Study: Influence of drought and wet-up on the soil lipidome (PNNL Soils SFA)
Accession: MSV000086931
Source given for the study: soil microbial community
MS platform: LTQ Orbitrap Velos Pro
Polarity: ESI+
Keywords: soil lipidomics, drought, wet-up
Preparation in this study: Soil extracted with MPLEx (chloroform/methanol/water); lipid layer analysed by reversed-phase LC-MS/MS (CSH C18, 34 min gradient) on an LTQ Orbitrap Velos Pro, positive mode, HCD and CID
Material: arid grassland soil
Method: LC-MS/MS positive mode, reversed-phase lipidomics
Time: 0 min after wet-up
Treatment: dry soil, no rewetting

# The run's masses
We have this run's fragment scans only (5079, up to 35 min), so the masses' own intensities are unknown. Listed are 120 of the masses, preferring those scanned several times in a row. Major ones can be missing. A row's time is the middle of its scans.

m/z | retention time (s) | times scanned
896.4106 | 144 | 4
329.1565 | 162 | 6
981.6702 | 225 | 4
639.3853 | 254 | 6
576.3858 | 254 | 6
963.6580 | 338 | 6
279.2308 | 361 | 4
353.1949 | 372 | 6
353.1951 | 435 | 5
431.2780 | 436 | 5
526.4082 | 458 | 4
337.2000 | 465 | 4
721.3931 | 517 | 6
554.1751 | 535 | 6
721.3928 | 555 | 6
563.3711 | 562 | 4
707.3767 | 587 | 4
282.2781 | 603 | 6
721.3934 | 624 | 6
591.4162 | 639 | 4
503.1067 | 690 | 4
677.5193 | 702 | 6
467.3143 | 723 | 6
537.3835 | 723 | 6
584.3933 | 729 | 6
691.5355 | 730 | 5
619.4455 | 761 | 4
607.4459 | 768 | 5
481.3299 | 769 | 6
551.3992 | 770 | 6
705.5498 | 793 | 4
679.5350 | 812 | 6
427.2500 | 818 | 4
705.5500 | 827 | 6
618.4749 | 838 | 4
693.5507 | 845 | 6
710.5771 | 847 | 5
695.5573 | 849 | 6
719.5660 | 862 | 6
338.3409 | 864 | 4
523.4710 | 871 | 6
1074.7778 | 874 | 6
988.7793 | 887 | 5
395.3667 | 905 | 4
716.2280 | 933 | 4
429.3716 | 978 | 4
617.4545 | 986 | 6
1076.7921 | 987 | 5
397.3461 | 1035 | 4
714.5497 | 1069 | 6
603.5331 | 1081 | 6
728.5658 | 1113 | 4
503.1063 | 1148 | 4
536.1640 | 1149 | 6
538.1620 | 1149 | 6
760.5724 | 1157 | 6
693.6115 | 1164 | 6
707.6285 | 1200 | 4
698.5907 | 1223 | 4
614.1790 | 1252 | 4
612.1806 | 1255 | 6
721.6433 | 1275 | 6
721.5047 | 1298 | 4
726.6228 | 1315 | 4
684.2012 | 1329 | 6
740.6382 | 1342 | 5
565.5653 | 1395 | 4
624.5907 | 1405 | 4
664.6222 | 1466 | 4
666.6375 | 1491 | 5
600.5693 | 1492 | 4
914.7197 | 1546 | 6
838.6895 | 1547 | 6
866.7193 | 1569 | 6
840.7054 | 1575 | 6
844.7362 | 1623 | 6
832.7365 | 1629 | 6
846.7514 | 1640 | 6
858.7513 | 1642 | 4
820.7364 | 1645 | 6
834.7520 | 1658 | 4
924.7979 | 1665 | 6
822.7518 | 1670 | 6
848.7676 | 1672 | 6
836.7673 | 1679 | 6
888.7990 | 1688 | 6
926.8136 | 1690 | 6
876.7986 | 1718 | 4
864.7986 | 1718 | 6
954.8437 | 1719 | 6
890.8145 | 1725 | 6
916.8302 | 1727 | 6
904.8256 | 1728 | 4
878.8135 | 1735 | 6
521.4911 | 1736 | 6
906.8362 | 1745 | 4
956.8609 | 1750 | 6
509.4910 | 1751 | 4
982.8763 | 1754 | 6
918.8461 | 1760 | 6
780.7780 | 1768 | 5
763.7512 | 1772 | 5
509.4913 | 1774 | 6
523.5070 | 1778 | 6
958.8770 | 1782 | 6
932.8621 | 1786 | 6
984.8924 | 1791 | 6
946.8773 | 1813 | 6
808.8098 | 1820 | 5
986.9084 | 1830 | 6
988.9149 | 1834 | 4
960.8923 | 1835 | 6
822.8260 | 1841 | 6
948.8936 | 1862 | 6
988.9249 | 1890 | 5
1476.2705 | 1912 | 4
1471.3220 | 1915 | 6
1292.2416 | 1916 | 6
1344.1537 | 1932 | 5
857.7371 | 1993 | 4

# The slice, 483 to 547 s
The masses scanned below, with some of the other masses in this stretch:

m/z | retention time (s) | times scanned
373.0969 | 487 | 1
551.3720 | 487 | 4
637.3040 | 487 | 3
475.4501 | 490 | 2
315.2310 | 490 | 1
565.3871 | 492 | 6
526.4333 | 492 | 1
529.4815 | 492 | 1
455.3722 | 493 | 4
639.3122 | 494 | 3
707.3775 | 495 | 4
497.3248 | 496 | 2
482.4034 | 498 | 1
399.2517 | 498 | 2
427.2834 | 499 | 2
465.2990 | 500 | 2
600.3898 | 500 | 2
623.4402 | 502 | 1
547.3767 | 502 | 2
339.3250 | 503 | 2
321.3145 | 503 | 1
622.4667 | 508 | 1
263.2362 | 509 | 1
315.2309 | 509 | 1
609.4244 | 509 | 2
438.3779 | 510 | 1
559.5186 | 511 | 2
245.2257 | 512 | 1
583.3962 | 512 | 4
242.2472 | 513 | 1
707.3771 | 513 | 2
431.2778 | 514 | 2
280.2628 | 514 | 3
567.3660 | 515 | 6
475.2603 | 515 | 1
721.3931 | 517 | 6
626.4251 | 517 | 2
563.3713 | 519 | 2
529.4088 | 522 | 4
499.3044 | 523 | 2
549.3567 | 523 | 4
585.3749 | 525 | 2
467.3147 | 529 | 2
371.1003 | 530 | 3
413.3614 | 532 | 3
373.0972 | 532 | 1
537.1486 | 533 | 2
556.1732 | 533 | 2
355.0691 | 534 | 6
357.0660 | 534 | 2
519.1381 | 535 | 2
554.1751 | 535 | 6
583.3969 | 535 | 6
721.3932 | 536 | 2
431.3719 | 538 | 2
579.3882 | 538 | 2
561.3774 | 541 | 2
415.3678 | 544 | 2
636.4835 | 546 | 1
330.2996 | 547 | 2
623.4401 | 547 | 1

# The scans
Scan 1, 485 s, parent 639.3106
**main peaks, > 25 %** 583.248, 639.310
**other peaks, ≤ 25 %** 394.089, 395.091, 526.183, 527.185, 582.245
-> Mass differences fit C4H8 to 583.248. Tentative formulas, best first: C31H47N2O12+, score 0.16.

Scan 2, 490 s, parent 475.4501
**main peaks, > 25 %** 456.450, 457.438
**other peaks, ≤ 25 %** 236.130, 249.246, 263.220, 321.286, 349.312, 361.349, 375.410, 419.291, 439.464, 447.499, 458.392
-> C32H59O2+; most likely C32H58O2 as [M+H]+. No structure assigned. Likely class: Fatty Acyls. A better scan would help confirm this.
Peak assignments:
m/z 457.438 C32H57O+

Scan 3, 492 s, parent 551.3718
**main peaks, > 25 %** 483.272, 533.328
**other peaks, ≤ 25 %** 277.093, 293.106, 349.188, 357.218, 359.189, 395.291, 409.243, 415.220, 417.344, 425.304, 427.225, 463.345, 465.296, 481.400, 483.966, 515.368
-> Ion formula probably C35H51O5+. A better scan would help confirm this. Much of the strong signal is not assigned to this ion.

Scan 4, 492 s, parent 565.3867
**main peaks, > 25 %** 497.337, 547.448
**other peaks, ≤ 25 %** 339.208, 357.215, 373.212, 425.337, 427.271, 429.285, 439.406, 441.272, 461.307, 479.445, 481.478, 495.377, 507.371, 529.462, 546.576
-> Ion formula probably C36H53O5+. A better scan would help confirm this. Much of the strong signal is not assigned to this ion.

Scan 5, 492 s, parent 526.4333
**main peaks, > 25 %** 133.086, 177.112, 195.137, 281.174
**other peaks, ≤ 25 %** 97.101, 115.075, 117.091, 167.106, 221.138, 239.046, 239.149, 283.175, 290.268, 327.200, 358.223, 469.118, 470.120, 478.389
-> Low-mass fragments fit 167.106 C10H15O2+, 133.086 C6H13O3+, 117.091 C6H13O2+. Often a marker: 133.086 (polyethylene glycol unit); isomers are possible.

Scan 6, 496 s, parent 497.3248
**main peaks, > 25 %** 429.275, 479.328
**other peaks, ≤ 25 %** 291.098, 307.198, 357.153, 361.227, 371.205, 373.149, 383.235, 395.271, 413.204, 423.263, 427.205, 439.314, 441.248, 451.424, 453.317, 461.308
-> Ion formula C31H45O5+; adduct and structure open. A better scan would help confirm this. Much of the strong signal is not assigned to this ion.

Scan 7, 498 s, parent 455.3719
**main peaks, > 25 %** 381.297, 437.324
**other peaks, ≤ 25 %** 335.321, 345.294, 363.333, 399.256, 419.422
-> Ion formula probably C27H51O5+. A better scan would help confirm this. Much of the strong signal is not assigned to this ion.

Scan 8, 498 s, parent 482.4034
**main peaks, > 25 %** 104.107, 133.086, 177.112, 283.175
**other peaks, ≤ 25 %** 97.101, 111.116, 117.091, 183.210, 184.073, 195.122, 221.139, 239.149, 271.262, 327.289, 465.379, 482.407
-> Ion formula C25H56NO7+; adduct and structure open.
Peak assignments:
m/z 482.407 C25H56NO7+ (precursor)
m/z 465.379 C25H53O7+
m/z 283.175 C12H27O7+
m/z 239.149 C10H23O6+
m/z 195.122 C8H19O5+

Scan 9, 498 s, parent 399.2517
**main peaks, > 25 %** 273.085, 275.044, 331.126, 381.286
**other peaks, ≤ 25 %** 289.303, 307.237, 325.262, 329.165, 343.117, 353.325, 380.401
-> Ion formula C25H35O4+; adduct and structure open. A better scan would help confirm this. Much of the strong signal is not assigned to this ion.

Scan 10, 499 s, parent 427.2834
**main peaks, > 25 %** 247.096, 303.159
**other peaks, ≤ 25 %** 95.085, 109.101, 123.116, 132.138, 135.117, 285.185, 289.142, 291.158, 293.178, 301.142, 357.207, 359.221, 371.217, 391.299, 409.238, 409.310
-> Ion formula probably C27H39O4+.
Peak assignments:
m/z 359.221 C22H31O4+
m/z 303.159 C18H23O4+
m/z 301.142 C18H21O4+
m/z 289.142 C17H21O4+
m/z 285.185 C19H25O2+
m/z 247.096 C14H15O4+
m/z 123.116 C9H15+
m/z 109.101 C8H13+

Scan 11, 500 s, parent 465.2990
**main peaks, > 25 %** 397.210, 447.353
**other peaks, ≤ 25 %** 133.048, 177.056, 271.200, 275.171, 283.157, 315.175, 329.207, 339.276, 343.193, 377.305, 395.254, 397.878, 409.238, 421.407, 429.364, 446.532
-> Ion formula probably C30H41O4+. A better scan would help confirm this. Much of the strong signal is not assigned to this ion.

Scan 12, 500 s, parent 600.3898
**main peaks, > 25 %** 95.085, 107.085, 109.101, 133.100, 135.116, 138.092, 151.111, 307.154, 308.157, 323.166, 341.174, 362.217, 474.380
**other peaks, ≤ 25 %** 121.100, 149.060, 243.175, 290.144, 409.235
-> Low-mass fragments fit 151.111 C10H15O+, 138.092 C8H12NO+, 135.116 C10H15+, 133.100 C10H13+, 121.100 C9H13+, 109.101 C8H13+, 107.085 C8H11+, 95.085 C7H11+.

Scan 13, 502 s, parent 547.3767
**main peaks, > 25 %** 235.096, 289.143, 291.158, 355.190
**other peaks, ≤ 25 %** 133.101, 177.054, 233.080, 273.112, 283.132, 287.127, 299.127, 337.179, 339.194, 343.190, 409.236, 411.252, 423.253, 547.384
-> Ion formula probably C36H51O4+. This ion alone may not settle the call.
Peak assignments:
m/z 423.253 C27H35O4+
m/z 411.252 C26H35O4+
m/z 409.236 C26H33O4+
m/z 355.190 C22H27O4+
m/z 343.190 C21H27O4+
m/z 339.194 C22H27O3+
m/z 337.179 C22H25O3+
m/z 299.127 C18H19O4+
m/z 291.158 C17H23O4+
m/z 289.143 C17H21O4+
m/z 287.127 C17H19O4+
m/z 283.132 C18H19O3+
m/z 273.112 C16H17O4+
m/z 235.096 C13H15O4+
m/z 233.080 C13H13O4+
m/z 177.054 C10H9O3+
m/z 133.101 C10H13+

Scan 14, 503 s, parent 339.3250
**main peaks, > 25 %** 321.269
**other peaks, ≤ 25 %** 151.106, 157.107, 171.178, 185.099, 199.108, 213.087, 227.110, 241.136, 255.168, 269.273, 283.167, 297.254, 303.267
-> Ion formula C22H43O2+; adduct and structure open. A better scan would help confirm this. Much of the strong signal is not assigned to this ion.

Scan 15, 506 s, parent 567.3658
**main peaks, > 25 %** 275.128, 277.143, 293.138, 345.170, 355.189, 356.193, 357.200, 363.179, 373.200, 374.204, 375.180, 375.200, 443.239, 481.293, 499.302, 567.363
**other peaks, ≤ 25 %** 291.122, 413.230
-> Not annotated.

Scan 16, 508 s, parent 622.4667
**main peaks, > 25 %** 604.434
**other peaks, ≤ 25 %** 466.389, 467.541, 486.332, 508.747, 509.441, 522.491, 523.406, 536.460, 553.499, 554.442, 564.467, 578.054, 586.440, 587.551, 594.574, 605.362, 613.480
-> Ion formula probably C36H64NO7+.
Peak assignments:
m/z 604.434 C36H60O7+•
m/z 554.442 C32H60NO6+

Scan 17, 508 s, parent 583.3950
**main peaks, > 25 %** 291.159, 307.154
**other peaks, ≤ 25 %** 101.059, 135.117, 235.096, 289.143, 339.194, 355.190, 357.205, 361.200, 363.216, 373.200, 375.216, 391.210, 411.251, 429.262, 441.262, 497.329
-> Low-mass fragments fit 135.117 C10H15+, 101.059 C5H9O2+.

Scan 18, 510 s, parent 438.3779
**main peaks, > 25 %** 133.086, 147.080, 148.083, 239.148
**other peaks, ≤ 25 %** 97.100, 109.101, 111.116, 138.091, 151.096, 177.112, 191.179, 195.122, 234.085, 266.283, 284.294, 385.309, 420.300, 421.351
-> C23H52NO6+; most likely C23H48O6 as [M+NH4]+. No structure assigned. Likely class: Organooxygen compounds.
Peak assignments:
m/z 421.351 C23H49O6+
m/z 239.148 C10H23O6+
m/z 195.122 C8H19O5+
m/z 151.096 C6H15O4+
m/z 147.080 C10H11O+
Chance of each structure for C23H48O6 [M+NH4]+:
2-[2-[2-[2-(2-tridecoxyethoxy)ethoxy]ethoxy]ethoxy]ethanol, CCCCCCCCCCCCCOCCOCCOCCOCCOCCO (0.45)
other (0.55)

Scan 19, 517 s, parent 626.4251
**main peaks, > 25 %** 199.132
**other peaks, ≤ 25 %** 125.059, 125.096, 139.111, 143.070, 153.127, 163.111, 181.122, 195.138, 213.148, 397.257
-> C34H60NO9+; most likely C34H56O9 as [M+NH4]+. No structure assigned. Likely class: Macrolides and analogues.
Peak assignments:
m/z 213.148 C12H21O3+
m/z 199.132 C11H19O3+
m/z 195.138 C12H19O2+
m/z 181.122 C11H17O2+
m/z 143.070 C7H11O3+
Chance of each structure for C34H56O9 [M+NH4]+:
CCC1CC2CCC(O2)C(C)C(=O)OC(C(C)C)CC2CCC(O2)C(C)C(=O)OC(CC)CC2CCC(O2)C(C)C(=O)O1 (in silico) (0.07)
CCC1CC2CCC(O2)C(CC)C(=O)OC(CC)CC2CCC(O2)C(C)C(=O)OC(CC)CC2CCC(O2)C(C)C(=O)O1 (in silico) (0.03)
other (0.90)

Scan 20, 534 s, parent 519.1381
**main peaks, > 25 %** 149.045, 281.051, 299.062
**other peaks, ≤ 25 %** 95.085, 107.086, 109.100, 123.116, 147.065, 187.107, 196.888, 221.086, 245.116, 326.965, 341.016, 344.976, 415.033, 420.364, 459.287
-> Low-mass fragments fit 123.116 C9H15+, 95.085 C7H11+.

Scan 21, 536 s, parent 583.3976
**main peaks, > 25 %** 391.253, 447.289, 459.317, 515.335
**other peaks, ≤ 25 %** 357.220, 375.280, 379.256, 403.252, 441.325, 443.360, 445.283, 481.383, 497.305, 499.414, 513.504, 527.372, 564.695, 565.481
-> Ion formula C36H55O6+; adduct and structure open. A better scan would help confirm this. Much of the strong signal is not assigned to this ion.

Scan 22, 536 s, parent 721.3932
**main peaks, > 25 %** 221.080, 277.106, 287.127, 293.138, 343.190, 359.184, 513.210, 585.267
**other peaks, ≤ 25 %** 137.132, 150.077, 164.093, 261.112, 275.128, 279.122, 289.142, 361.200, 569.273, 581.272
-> Tentative formulas, best first: C42H57O10+, score 0.64. The first would be C42H56O10 as [M+H]+. Assuming C42H57O10+: assigned product ions: 585.267 C32H41O10+, 581.272 C33H41O9+, 569.273 C32H41O9+, 513.210 C28H33O9+, 361.200 C21H29O5+, 359.184 C21H27O5+, 343.190 C21H27O4+, 293.138 C16H21O5+, 289.142 C17H21O4+, 287.127 C17H19O4+, 279.122 C15H19O5+, 277.106 C15H17O5+, 275.128 C16H19O4+, 261.112 C15H17O4+, 221.080 C12H13O4+, 137.132 C10H17+.

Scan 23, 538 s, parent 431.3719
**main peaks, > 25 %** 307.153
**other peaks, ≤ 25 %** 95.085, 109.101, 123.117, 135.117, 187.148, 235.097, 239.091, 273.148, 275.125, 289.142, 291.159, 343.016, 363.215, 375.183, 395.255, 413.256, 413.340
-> Ion formula probably C25H51O5+. This ion alone may not settle the call. Much of the strong signal is not assigned to this ion.

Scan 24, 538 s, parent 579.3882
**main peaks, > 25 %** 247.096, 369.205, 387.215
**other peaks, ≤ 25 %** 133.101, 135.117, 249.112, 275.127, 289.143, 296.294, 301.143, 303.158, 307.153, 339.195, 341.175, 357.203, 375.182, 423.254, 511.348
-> Low-mass fragments fit 135.117 C10H15+, 133.101 C10H13+. Tentative formulas, best first: C34H51N4O4+, score 0.10.

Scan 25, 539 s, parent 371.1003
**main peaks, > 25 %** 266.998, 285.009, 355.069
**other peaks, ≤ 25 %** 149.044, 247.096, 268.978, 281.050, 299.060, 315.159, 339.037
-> Reads as siloxane background ion.

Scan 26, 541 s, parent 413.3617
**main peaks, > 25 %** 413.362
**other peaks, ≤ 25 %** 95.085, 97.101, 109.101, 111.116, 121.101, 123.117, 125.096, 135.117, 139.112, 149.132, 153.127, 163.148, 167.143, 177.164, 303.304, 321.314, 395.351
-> [M+H]+ of MG 22:1, C25H48O4.
Peak assignments:
m/z 413.362 C25H49O4+ (precursor)
m/z 395.351 C25H47O3+
m/z 321.314 C22H41O+
m/z 303.304 C22H39+
m/z 177.164 C13H21+
m/z 167.143 C11H19O+
m/z 163.148 C12H19+
m/z 153.127 C10H17O+
m/z 149.132 C11H17+
m/z 139.112 C9H15O+
m/z 135.117 C10H15+
m/z 125.096 C8H13O+
m/z 123.117 C9H15+
m/z 121.101 C9H13+
m/z 111.116 C8H15+
m/z 109.101 C8H13+
m/z 97.101 C7H13+
m/z 95.085 C7H11+

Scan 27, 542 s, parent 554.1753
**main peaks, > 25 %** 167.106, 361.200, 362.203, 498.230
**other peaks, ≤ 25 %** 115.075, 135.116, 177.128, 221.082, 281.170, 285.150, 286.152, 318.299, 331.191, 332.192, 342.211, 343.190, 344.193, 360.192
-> Low-mass fragments fit 167.106 C10H15O2+, 135.116 C10H15+, 115.075 C6H11O2+.

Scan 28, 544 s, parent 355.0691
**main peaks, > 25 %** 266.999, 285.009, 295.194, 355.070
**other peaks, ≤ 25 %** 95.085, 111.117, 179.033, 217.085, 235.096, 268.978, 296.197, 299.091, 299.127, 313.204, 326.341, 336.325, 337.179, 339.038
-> Reads as siloxane background ion.

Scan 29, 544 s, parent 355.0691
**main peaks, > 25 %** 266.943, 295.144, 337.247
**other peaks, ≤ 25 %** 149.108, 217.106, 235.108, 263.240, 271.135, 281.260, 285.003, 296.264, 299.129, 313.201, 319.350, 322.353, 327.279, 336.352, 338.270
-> Reads as siloxane background ion. A better scan would help confirm this.

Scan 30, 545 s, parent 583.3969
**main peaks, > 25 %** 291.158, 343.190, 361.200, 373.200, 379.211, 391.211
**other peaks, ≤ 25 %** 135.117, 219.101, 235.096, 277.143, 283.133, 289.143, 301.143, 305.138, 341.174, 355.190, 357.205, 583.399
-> C36H55O6+; most likely C36H54O6 as [M+H]+. No structure assigned.
Peak assignments:
m/z 583.399 C36H55O6+ (precursor)
m/z 391.211 C22H31O6+
m/z 379.211 C21H31O6+
m/z 373.200 C22H29O5+
m/z 361.200 C21H29O5+
m/z 357.205 C22H29O4+
m/z 355.190 C22H27O4+
m/z 343.190 C21H27O4+
m/z 341.174 C21H25O4+
m/z 305.138 C17H21O5+
m/z 301.143 C18H21O4+
m/z 291.158 C17H23O4+
m/z 289.143 C17H21O4+
m/z 283.133 C18H19O3+
m/z 277.143 C16H21O4+
m/z 235.096 C13H15O4+
m/z 219.101 C13H15O3+
m/z 135.117 C10H15+

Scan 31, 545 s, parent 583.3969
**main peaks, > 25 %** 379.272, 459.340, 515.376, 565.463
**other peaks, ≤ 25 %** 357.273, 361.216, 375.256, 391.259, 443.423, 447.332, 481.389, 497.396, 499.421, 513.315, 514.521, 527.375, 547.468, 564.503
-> Ion formula C36H55O6+; adduct and structure open. A better scan would help confirm this. Much of the strong signal is not assigned to this ion.

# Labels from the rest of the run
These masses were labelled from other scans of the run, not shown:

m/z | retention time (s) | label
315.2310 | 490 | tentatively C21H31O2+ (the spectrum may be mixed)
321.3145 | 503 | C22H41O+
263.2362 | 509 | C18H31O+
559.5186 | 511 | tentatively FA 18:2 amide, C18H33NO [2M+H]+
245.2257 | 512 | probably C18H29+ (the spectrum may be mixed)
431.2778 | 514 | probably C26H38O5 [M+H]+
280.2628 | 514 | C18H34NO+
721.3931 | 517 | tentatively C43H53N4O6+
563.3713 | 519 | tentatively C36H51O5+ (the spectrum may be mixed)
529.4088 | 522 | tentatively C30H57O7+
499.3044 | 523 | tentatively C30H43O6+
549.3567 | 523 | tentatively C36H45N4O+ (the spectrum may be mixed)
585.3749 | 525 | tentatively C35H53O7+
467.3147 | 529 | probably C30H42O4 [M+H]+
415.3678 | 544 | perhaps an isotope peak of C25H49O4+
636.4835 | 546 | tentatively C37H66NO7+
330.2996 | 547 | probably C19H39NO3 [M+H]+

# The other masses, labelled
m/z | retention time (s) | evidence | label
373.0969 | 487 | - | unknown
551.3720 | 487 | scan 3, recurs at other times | tentatively C35H51O5+ (the spectrum may be mixed) (perhaps background, or a peak's tail)
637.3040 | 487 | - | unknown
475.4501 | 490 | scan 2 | probably C32H58O2 [M+H]+
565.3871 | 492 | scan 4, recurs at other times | tentatively C36H53O5+ (the spectrum may be mixed) (perhaps background, or a peak's tail)
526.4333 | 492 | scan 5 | unknown
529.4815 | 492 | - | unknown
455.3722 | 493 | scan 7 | tentatively C27H51O5+ (the spectrum may be mixed)
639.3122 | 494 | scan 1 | unknown
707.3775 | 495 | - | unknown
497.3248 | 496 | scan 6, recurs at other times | probably C31H45O5+ (the spectrum may be mixed) (perhaps background, or a peak's tail)
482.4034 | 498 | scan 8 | C25H56NO7+
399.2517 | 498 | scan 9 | probably C25H35O4+ (the spectrum may be mixed)
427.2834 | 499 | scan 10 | tentatively C27H39O4+
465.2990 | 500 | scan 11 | tentatively C30H41O4+ (the spectrum may be mixed)
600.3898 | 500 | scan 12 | unknown
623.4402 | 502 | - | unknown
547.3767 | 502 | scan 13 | tentatively C36H51O4+
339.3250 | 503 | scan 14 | probably C22H43O2+ (the spectrum may be mixed)
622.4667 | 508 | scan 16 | tentatively C36H64NO7+
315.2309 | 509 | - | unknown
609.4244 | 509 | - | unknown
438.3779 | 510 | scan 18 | probably C23H48O6 [M+NH4]+
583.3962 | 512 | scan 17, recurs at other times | unknown (perhaps background, or a peak's tail)
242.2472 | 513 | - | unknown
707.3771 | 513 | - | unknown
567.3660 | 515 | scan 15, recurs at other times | unknown (perhaps background, or a peak's tail)
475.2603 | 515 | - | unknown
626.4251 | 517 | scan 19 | probably C34H56O9 [M+NH4]+
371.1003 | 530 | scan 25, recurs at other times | probably a siloxane background ion (perhaps background, or a peak's tail)
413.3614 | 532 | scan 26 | MG 22:1, C25H48O4 [M+H]+
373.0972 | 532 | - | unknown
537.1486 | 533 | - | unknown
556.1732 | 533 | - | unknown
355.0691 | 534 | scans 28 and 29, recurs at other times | probably a siloxane background ion (perhaps background, or a peak's tail)
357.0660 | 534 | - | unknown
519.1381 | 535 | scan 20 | unknown
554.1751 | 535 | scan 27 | unknown
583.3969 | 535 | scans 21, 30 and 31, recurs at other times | probably C36H54O6 [M+H]+ (perhaps background, or a peak's tail)
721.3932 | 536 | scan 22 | unknown
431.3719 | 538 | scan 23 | tentatively C25H51O5+ (the spectrum may be mixed)
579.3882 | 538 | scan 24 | unknown
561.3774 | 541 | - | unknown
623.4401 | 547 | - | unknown